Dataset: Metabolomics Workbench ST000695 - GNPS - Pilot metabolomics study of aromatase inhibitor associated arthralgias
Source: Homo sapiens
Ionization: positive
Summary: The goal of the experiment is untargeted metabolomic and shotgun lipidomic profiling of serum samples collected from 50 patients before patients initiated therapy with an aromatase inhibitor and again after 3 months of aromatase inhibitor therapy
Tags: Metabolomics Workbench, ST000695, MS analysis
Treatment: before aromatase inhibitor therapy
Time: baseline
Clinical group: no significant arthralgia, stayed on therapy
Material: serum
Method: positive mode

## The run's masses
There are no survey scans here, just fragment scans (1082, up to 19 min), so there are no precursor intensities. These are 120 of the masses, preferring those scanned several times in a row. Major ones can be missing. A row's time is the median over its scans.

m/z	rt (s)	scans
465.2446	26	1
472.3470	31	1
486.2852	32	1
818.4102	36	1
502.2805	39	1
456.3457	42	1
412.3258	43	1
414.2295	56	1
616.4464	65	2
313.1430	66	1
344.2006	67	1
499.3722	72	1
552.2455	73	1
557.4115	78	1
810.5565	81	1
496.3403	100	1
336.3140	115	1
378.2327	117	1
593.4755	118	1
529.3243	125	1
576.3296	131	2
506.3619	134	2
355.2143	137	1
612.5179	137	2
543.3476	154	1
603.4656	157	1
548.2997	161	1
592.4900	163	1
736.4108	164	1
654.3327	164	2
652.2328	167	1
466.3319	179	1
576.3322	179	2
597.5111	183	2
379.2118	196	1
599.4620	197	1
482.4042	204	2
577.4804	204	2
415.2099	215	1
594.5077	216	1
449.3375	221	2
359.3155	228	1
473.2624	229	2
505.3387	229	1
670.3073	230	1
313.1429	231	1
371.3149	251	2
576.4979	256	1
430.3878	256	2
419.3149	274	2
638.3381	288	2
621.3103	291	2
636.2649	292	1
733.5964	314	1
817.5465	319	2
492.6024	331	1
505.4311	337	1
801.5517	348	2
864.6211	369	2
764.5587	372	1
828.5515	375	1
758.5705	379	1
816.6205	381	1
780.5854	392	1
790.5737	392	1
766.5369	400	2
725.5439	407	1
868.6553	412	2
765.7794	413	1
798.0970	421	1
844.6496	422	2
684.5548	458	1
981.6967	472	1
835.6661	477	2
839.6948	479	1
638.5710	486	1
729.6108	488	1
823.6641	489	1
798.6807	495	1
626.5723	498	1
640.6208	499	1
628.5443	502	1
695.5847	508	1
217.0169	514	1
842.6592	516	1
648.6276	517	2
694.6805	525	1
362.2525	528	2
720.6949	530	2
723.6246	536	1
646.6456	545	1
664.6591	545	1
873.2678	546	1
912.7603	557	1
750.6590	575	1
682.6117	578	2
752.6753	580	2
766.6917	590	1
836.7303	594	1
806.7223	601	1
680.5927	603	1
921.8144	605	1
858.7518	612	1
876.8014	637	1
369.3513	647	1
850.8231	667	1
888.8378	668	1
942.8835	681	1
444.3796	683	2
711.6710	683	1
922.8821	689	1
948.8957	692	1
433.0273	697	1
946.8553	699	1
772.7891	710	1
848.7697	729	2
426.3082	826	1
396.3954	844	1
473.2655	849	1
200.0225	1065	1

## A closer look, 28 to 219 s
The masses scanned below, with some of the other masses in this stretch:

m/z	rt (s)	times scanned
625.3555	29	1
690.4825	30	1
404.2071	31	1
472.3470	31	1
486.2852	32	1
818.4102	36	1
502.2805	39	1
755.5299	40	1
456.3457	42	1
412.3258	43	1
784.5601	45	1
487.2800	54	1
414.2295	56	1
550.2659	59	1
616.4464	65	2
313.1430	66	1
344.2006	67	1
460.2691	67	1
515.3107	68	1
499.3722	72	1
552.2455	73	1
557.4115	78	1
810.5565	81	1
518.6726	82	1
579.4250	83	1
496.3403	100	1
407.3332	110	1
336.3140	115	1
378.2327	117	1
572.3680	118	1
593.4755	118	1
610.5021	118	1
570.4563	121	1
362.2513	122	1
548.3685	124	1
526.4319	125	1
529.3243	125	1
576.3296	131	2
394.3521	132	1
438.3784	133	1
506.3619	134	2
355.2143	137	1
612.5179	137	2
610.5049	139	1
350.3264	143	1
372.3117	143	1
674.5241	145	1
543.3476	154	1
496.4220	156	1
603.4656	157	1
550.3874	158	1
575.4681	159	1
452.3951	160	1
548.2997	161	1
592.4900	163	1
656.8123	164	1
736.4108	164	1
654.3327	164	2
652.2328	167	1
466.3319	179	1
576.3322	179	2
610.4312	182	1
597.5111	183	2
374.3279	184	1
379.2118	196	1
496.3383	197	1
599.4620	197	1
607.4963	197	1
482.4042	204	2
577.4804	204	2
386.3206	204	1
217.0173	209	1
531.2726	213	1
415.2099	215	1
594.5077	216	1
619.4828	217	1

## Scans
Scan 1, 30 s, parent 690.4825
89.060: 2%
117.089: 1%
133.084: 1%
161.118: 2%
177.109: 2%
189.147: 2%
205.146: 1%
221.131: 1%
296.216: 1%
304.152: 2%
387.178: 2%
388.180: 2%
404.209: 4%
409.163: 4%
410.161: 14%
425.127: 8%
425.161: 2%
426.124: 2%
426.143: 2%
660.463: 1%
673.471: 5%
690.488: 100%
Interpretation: Low-mass fragments fit 161.118 C8H17O3+, 89.060 C4H9O2+. Formula: undetermined. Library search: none.

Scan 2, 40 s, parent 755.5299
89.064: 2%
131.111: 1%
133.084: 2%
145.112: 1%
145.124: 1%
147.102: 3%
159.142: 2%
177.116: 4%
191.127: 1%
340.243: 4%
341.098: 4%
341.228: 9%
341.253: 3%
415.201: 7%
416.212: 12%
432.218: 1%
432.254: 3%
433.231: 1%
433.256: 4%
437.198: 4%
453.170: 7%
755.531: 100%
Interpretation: Low-mass fragments fit 147.102 C7H15O3+, 145.124 C8H17O2+. Formula: undetermined. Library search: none.

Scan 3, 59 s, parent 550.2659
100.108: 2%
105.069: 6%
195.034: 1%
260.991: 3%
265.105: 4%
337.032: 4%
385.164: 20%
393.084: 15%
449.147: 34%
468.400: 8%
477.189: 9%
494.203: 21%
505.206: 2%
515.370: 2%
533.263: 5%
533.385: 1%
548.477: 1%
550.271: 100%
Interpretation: Mass differences fit C4H8 to 494.203. Low-mass fragments fit 105.069 C8H9+. Formula: undetermined. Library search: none.

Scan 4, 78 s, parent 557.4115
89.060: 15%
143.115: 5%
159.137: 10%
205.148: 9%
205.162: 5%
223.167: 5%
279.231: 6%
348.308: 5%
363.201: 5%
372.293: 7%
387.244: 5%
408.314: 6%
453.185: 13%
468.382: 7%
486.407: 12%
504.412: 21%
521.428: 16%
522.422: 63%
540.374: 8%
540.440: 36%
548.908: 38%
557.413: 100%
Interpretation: Low-mass fragments fit 89.060 C4H9O2+. Commonly read as 89.060 (polyethylene glycol unit), though other structures fit. Formula: undetermined. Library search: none.

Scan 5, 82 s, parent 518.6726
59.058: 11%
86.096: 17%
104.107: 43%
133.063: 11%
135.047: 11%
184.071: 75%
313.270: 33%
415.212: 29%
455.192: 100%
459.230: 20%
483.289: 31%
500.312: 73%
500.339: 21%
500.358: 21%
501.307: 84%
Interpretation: Low-mass fragments fit 104.107 C5H14NO+, 86.096 C5H12N+. Commonly read as 104.107 (choline), though other structures fit. Formula: undetermined. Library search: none.

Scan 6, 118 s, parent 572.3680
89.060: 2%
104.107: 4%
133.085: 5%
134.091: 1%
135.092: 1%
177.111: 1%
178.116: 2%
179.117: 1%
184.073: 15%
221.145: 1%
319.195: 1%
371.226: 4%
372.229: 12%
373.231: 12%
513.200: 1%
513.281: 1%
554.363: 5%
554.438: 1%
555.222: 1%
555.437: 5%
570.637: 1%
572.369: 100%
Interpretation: lysophosphatidylcholine; LPC 22:4; C30H54NO7P; [M+H]+. The chain is known only by its carbons and double bonds.
Annotated peaks:
  572.369 C30H55NO7P+ precursor
  554.363 C30H53NO6P+ loss of H2O
  372.229 C19H35NO4P+
  184.073 C5H15NO4P+
  104.107 C5H14NO+

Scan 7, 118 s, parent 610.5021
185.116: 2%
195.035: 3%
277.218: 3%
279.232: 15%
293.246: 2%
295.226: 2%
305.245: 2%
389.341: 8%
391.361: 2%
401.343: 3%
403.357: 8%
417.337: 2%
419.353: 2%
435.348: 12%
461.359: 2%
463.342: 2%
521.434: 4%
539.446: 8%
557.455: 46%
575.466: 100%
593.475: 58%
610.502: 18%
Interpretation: C36H68NO6+; most likely C36H64O6 as [M+NH4]+. No structure assigned.
Annotated peaks:
  610.502 C36H68NO6+ precursor
  593.475 C36H65O6+ loss of NH3
  575.466 C36H63O5+ loss of H2O + NH3
  557.455 C36H61O4+ loss of 2 H2O + NH3
  539.446 C36H59O3+
  435.348 C27H47O4+ loss of C9H21NO2
  403.357 C27H47O2+
  389.341 C26H45O2+
  279.232 C18H31O2+

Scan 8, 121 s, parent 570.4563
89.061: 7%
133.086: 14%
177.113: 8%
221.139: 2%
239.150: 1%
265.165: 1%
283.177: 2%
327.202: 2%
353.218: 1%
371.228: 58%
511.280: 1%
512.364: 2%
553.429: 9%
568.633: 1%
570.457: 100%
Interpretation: C29H64NO9+; most likely C29H60O9 as [M+NH4]+. No structure assigned.
Candidates for C29H60O9 [M+NH4]+, with the chance of each:
  CCCCCCCCCCCC(C)OCCOCCOCCOCCOCCOCCOCCOCCO: 0.23
  CCCCCCCCCCCCCOCCOCCOCCOCCOCCOCCOCCOCCO: 0.06
  CCCCCCC(CCCCCC)OCCOCCOCCOCCOCCOCCOCCOCCO (in silico): 0.03
  none of these: 0.68
Annotated peaks:
  570.457 C29H64NO9+ precursor
  553.429 C29H61O9+ loss of NH3
  371.228 C16H35O9+ loss of C13H29N
  327.202 C14H31O8+
  221.139 C10H21O5+
  177.113 C8H17O4+
  133.086 C6H13O3+

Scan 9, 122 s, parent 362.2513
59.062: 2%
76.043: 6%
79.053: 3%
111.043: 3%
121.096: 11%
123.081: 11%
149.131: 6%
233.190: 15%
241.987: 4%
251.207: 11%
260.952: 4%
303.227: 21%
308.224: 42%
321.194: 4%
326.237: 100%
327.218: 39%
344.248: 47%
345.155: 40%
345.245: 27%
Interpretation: Low-mass fragments fit 123.081 C8H11O+, 121.096 C4H13N2O2+. Formula: undetermined. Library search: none.

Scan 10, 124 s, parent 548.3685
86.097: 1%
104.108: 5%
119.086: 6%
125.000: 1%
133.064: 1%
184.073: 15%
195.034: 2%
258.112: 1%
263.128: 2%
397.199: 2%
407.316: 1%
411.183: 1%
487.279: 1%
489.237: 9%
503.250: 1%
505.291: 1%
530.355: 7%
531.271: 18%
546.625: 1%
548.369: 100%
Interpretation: [M+H]+ of LPC 20:2, C28H54NO7P (rule-based lipid annotation).
Annotated peaks:
  548.369 C28H55NO7P+ precursor
  407.316 C25H43O4+
  263.128 C15H19O4+
  184.073 C5H15NO4P+
  119.086 C9H11+
  104.108 C5H14NO+
  86.097 C5H12N+

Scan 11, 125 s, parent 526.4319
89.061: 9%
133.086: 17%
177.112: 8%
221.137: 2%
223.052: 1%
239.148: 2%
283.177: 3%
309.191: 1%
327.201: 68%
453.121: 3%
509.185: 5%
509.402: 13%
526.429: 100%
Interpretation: C27H60NO8+; most likely C27H56O8 as [M+NH4]+. No structure assigned. Class: Organooxygen compounds.
Annotated peaks:
  526.429 C27H60NO8+ precursor
  327.201 C14H31O8+ loss of C13H29N
  283.177 C12H27O7+

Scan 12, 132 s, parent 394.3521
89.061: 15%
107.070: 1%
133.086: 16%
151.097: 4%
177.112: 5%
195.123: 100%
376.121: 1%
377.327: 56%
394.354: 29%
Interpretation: C21H48NO5+; most likely C21H44O5 as [M+NH4]+. No structure assigned. Class: Organooxygen compounds.
Candidates for C21H44O5 [M+NH4]+, with the chance of each:
  2-[2-[2-(2-tridecoxyethoxy)ethoxy]ethoxy]ethanol, CCCCCCCCCCCCCOCCOCCOCCOCCO: 0.26
  2-[2-[2-[2-(11-methyldodecoxy)ethoxy]ethoxy]ethoxy]ethanol, CC(C)CCCCCCCCCCOCCOCCOCCOCCO: 0.03
  none of these: 0.71
Annotated peaks:
  394.354 C21H48NO5+ precursor
  377.327 C21H45O5+ loss of NH3
  195.123 C8H19O5+ loss of C13H29N
  151.097 C6H15O4+

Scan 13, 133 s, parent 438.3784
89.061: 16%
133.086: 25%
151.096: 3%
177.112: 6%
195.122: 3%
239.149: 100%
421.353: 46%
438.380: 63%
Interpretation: C23H52NO6+; most likely C23H48O6 as [M+NH4]+. No structure assigned. Class: Organooxygen compounds.
Candidates for C23H48O6 [M+NH4]+, with the chance of each:
  2-[2-[2-[2-(2-tridecoxyethoxy)ethoxy]ethoxy]ethoxy]ethanol, CCCCCCCCCCCCCOCCOCCOCCOCCOCCO: 0.20
  CCCCCCCCCCCC(C)OCCOCCOCCOCCOCCO (in silico): 0.08
  CC(C)CC(C)CCCC(C)CCOCCOCCOCCOCCOCCO: 0.03
  none of these: 0.69
Annotated peaks:
  438.380 C23H52NO6+ precursor
  421.353 C23H49O6+ loss of NH3
  239.149 C10H23O6+ loss of C13H29N

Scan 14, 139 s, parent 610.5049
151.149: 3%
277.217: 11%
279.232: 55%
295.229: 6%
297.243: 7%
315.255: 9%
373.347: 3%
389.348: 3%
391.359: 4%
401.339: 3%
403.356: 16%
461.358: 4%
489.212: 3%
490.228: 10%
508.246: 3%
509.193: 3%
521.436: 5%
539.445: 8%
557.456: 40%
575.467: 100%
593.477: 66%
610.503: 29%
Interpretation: C36H68NO6+; most likely C36H64O6 as [M+NH4]+. No structure assigned.
Annotated peaks:
  610.503 C36H68NO6+ precursor
  593.477 C36H65O6+ loss of NH3
  575.467 C36H63O5+ loss of H2O + NH3
  557.456 C36H61O4+ loss of 2 H2O + NH3
  539.445 C36H59O3+
  521.436 C36H57O2+
  403.356 C27H47O2+
  315.255 C18H35O4+
  297.243 C18H33O3+
  279.232 C18H31O2+
  277.217 C18H29O2+

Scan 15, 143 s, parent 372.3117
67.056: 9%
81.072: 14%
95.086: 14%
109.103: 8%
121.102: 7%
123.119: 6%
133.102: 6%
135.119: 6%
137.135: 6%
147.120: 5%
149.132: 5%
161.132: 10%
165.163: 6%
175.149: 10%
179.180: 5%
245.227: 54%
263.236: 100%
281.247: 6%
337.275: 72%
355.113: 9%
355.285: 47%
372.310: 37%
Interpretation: [M+NH4]+ of MG 18:2, C21H38O4.
Annotated peaks:
  372.310 C21H42NO4+ precursor
  355.285 C21H39O4+ loss of NH3
  337.275 C21H37O3+ loss of H2O + NH3
  281.247 C18H33O2+ loss of C3H9NO2
  263.236 C18H31O+
  245.227 C18H29+
  179.180 C13H23+ loss of C8H19NO4
  175.149 C13H19+
  165.163 C12H21+
  161.132 C12H17+
  133.102 C10H13+
  121.102 C9H13+
  95.086 C7H11+

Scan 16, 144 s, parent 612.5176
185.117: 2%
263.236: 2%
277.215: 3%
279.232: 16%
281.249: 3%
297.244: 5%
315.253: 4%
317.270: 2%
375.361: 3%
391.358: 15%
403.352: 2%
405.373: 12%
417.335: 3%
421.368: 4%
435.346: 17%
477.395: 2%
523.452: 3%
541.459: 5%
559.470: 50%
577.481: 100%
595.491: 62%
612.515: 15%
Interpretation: C36H70NO6+; most likely C36H66O6 as [M+NH4]+. No structure assigned.
Annotated peaks:
  612.515 C36H70NO6+ precursor
  595.491 C36H67O6+ loss of NH3
  577.481 C36H65O5+ loss of H2O + NH3
  559.470 C36H63O4+ loss of 2 H2O + NH3
  541.459 C36H61O3+
  405.373 C27H49O2+
  391.358 C26H47O2+
  315.253 C18H35O4+
  297.244 C18H33O3+
  279.232 C18H31O2+

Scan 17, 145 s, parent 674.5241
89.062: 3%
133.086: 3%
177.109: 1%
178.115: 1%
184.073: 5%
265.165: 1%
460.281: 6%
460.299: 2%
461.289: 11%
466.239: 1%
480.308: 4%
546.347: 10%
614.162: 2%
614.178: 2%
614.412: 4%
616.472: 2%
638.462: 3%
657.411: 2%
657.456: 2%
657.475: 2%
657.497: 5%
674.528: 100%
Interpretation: Mass differences fit NH3 to 657.497. Formula: undetermined. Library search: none.

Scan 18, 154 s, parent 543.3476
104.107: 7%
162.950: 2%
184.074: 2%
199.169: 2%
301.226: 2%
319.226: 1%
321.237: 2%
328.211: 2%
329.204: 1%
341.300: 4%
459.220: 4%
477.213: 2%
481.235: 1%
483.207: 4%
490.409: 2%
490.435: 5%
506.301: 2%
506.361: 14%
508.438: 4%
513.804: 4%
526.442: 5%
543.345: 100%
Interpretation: Low-mass fragments fit 104.107 C5H14NO+. Commonly read as 104.107 (choline), though other structures fit. Formula: undetermined. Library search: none.

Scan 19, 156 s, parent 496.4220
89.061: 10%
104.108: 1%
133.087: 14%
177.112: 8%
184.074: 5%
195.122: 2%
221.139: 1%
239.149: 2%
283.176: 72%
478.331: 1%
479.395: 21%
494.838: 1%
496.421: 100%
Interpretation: C26H58NO7+; most likely C26H54O7 as [M+NH4]+. No structure assigned.
Annotated peaks:
  496.421 C26H58NO7+ precursor
  479.395 C26H55O7+ loss of NH3
  283.176 C12H27O7+

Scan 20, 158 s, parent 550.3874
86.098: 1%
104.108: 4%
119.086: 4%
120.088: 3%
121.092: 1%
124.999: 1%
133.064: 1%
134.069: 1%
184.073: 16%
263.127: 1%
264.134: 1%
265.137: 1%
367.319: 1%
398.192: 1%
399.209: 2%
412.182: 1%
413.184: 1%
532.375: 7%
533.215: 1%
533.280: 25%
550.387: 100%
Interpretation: LPC 20:1, C28H56NO7P, [M+H]+; lysophosphatidylcholine by its class-specific fragments.
Annotated peaks:
  550.387 C28H57NO7P+ precursor
  532.375 C28H55NO6P+ loss of H2O
  184.073 C5H15NO4P+
  133.064 C9H9O+
  119.086 C9H11+
  104.108 C5H14NO+

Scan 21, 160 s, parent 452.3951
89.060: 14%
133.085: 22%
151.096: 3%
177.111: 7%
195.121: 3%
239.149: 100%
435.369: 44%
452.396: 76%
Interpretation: C24H54NO6+; most likely C24H50O6 as [M+NH4]+. No structure assigned.
Candidates for C24H50O6 [M+NH4]+, with the chance of each:
  CCCCCCCCCCCCCCOCCOCCOCCOCCOCCO: 0.43
  CCCCCCCCCCCCC(C)OCCOCCOCCOCCOCCO (in silico): 0.05
  none of these: 0.52
Annotated peaks:
  452.396 C24H54NO6+ precursor
  435.369 C24H51O6+ loss of NH3
  239.149 C10H23O6+

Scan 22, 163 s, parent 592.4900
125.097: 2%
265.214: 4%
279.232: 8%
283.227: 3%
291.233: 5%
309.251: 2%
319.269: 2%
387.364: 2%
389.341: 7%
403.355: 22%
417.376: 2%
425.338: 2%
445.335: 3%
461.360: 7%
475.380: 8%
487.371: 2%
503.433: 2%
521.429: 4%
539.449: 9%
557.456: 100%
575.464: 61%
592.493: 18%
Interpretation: C36H66NO5+; most likely C36H62O5 as [M+NH4]+. No structure assigned.
Annotated peaks:
  592.493 C36H66NO5+ precursor
  575.464 C36H63O5+ loss of NH3
  557.456 C36H61O4+ loss of H2O + NH3
  539.449 C36H59O3+ loss of 2 H2O + NH3
  475.380 C30H51O4+ loss of C6H15NO
  403.355 C27H47O2+ loss of C9H19NO3
  389.341 C26H45O2+
  291.233 C19H31O2+
  279.232 C18H31O2+

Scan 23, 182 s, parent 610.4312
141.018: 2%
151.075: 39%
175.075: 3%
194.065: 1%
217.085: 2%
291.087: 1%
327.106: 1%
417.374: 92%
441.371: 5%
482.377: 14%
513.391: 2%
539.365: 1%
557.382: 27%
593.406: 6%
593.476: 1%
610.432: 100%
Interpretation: C34H60NO8+; most likely C34H56O8 as [M+NH4]+. No structure assigned. Class: Prenol lipids.
Candidates for C34H56O8 [M+NH4]+, with the chance of each:
  Cc1c(OC2OC(C(=O)O)C(O)C(O)C2O)cc2c(c1C)OC(C)(CCCC(C)CCCC(C)CCCC(C)C)CC2 (in silico): 0.19
  none of these: 0.81
Annotated peaks:
  610.432 C34H60NO8+ precursor
  593.406 C34H57O8+ loss of NH3
  557.382 C34H53O6+ loss of 2 H2O + NH3
  482.377 C32H50O3+•
  441.371 C30H49O2+ loss of C4H11NO6
  417.374 C28H49O2+ loss of C6H11NO6
  151.075 C9H11O2+

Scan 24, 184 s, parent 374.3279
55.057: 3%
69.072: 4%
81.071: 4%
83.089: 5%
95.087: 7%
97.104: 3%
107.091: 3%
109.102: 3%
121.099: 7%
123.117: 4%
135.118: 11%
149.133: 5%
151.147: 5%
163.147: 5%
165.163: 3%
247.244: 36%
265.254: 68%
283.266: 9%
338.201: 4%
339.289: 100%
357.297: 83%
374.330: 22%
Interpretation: [M+NH4]+ of MG 18:1, C21H40O4.
Annotated peaks:
  374.330 C21H44NO4+ precursor
  339.289 C21H39O3+ loss of H2O + NH3
  265.254 C18H33O+
  247.244 C18H31+
  149.133 C11H17+
  135.118 C10H15+
  81.071 C6H9+

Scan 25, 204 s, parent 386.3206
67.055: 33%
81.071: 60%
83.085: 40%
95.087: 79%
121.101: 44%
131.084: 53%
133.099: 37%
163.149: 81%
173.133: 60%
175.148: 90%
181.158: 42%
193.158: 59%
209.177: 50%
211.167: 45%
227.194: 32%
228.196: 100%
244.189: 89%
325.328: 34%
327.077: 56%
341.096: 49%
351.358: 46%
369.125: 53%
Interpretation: Low-mass fragments fit 173.133 C13H17+, 163.149 C12H19+, 121.101 C9H13+, 83.085 C6H11+, 81.071 C6H9+, 67.055 C5H7+. Formula: undetermined. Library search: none.

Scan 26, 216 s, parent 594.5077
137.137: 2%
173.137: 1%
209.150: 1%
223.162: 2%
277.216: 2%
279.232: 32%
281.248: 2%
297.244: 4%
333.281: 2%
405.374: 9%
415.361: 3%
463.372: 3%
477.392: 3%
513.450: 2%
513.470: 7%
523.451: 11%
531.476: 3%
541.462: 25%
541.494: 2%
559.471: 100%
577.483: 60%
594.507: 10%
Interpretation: C36H68NO5+; most likely C36H64O5 as [M+NH4]+. No structure assigned.
Annotated peaks:
  594.507 C36H68NO5+ precursor
  577.483 C36H65O5+ loss of NH3
  559.471 C36H63O4+ loss of H2O + NH3
  541.462 C36H61O3+ loss of 2 H2O + NH3
  523.451 C36H59O2+
  513.470 C35H61O2+
  405.374 C27H49O2+ loss of C9H19NO3
  297.244 C18H33O3+
  279.232 C18H31O2+

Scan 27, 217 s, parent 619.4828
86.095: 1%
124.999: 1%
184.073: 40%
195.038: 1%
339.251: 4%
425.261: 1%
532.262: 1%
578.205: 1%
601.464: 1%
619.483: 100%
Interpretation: [M+H]+ of SM 28:1;O2, C33H67N2O6P (rule-based lipid annotation).
Annotated peaks:
  619.483 C33H68N2O6P+ precursor
  184.073 C5H15NO4P+

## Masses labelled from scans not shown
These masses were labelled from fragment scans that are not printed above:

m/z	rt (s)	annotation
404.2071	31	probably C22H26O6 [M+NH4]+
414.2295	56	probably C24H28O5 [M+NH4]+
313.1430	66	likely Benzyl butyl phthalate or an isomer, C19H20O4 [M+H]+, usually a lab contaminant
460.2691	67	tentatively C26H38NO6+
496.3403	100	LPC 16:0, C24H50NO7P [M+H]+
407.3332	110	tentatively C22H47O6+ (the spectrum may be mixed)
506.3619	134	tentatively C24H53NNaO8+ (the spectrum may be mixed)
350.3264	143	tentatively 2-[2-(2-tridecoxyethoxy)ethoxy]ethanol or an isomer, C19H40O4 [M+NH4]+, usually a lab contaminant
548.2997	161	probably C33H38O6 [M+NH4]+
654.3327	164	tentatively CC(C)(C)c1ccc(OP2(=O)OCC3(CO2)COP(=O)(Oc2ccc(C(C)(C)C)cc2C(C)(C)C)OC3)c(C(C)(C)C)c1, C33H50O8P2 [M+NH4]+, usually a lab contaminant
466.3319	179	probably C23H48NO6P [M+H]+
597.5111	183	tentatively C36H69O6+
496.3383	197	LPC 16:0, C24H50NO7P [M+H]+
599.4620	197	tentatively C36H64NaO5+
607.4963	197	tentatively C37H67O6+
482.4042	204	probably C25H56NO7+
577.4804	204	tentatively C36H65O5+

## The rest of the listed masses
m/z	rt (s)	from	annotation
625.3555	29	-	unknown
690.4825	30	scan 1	unknown
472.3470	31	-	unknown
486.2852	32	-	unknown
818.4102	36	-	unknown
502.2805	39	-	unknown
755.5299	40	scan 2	unknown
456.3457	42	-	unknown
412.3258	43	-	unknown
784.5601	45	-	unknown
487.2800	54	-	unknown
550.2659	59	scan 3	unknown
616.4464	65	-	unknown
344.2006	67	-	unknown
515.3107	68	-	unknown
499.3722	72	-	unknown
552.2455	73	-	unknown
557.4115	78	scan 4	unknown
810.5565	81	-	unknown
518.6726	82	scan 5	unknown
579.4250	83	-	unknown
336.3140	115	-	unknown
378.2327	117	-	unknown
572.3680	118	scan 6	LPC 22:4, C30H54NO7P [M+H]+
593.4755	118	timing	probably [M+H]+ of the molecule that gives 610.5021 (C36H64O6)
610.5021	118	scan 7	probably C36H64O6 [M+NH4]+
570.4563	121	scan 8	probably C29H60O9 [M+NH4]+
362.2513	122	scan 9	unknown
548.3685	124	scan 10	LPC 20:2, C28H54NO7P [M+H]+
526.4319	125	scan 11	probably C27H56O8 [M+NH4]+
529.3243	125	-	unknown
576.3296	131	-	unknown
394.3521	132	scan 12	probably C21H44O5 [M+NH4]+
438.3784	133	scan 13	probably C23H48O6 [M+NH4]+
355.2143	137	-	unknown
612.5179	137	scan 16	probably C36H66O6 [M+NH4]+
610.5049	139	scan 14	probably C36H64O6 [M+NH4]+
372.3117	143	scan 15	MG 18:2, C21H38O4 [M+NH4]+
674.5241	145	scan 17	unknown
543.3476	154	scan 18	unknown
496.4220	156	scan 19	probably C26H54O7 [M+NH4]+, in a PEG-type series, so probably a contaminant
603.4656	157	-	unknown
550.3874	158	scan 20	LPC 20:1, C28H56NO7P [M+H]+
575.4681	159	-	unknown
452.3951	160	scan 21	probably C24H50O6 [M+NH4]+, in a PEG-type series, so probably a contaminant
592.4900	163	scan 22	probably C36H62O5 [M+NH4]+
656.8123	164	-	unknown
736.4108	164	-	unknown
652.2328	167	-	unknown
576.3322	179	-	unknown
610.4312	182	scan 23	probably C34H56O8 [M+NH4]+
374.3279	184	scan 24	MG 18:1, C21H40O4 [M+NH4]+
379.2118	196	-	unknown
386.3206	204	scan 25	unknown
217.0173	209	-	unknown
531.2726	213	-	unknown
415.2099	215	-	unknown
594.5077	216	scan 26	probably C36H64O5 [M+NH4]+
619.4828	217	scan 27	SM 28:1;O2, C33H67N2O6P [M+H]+

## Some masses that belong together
- At 118 s, 2 masses probably come from one molecule, C36H64O6: 610.5021 [M+NH4]+ and 593.4755 [M+H]+.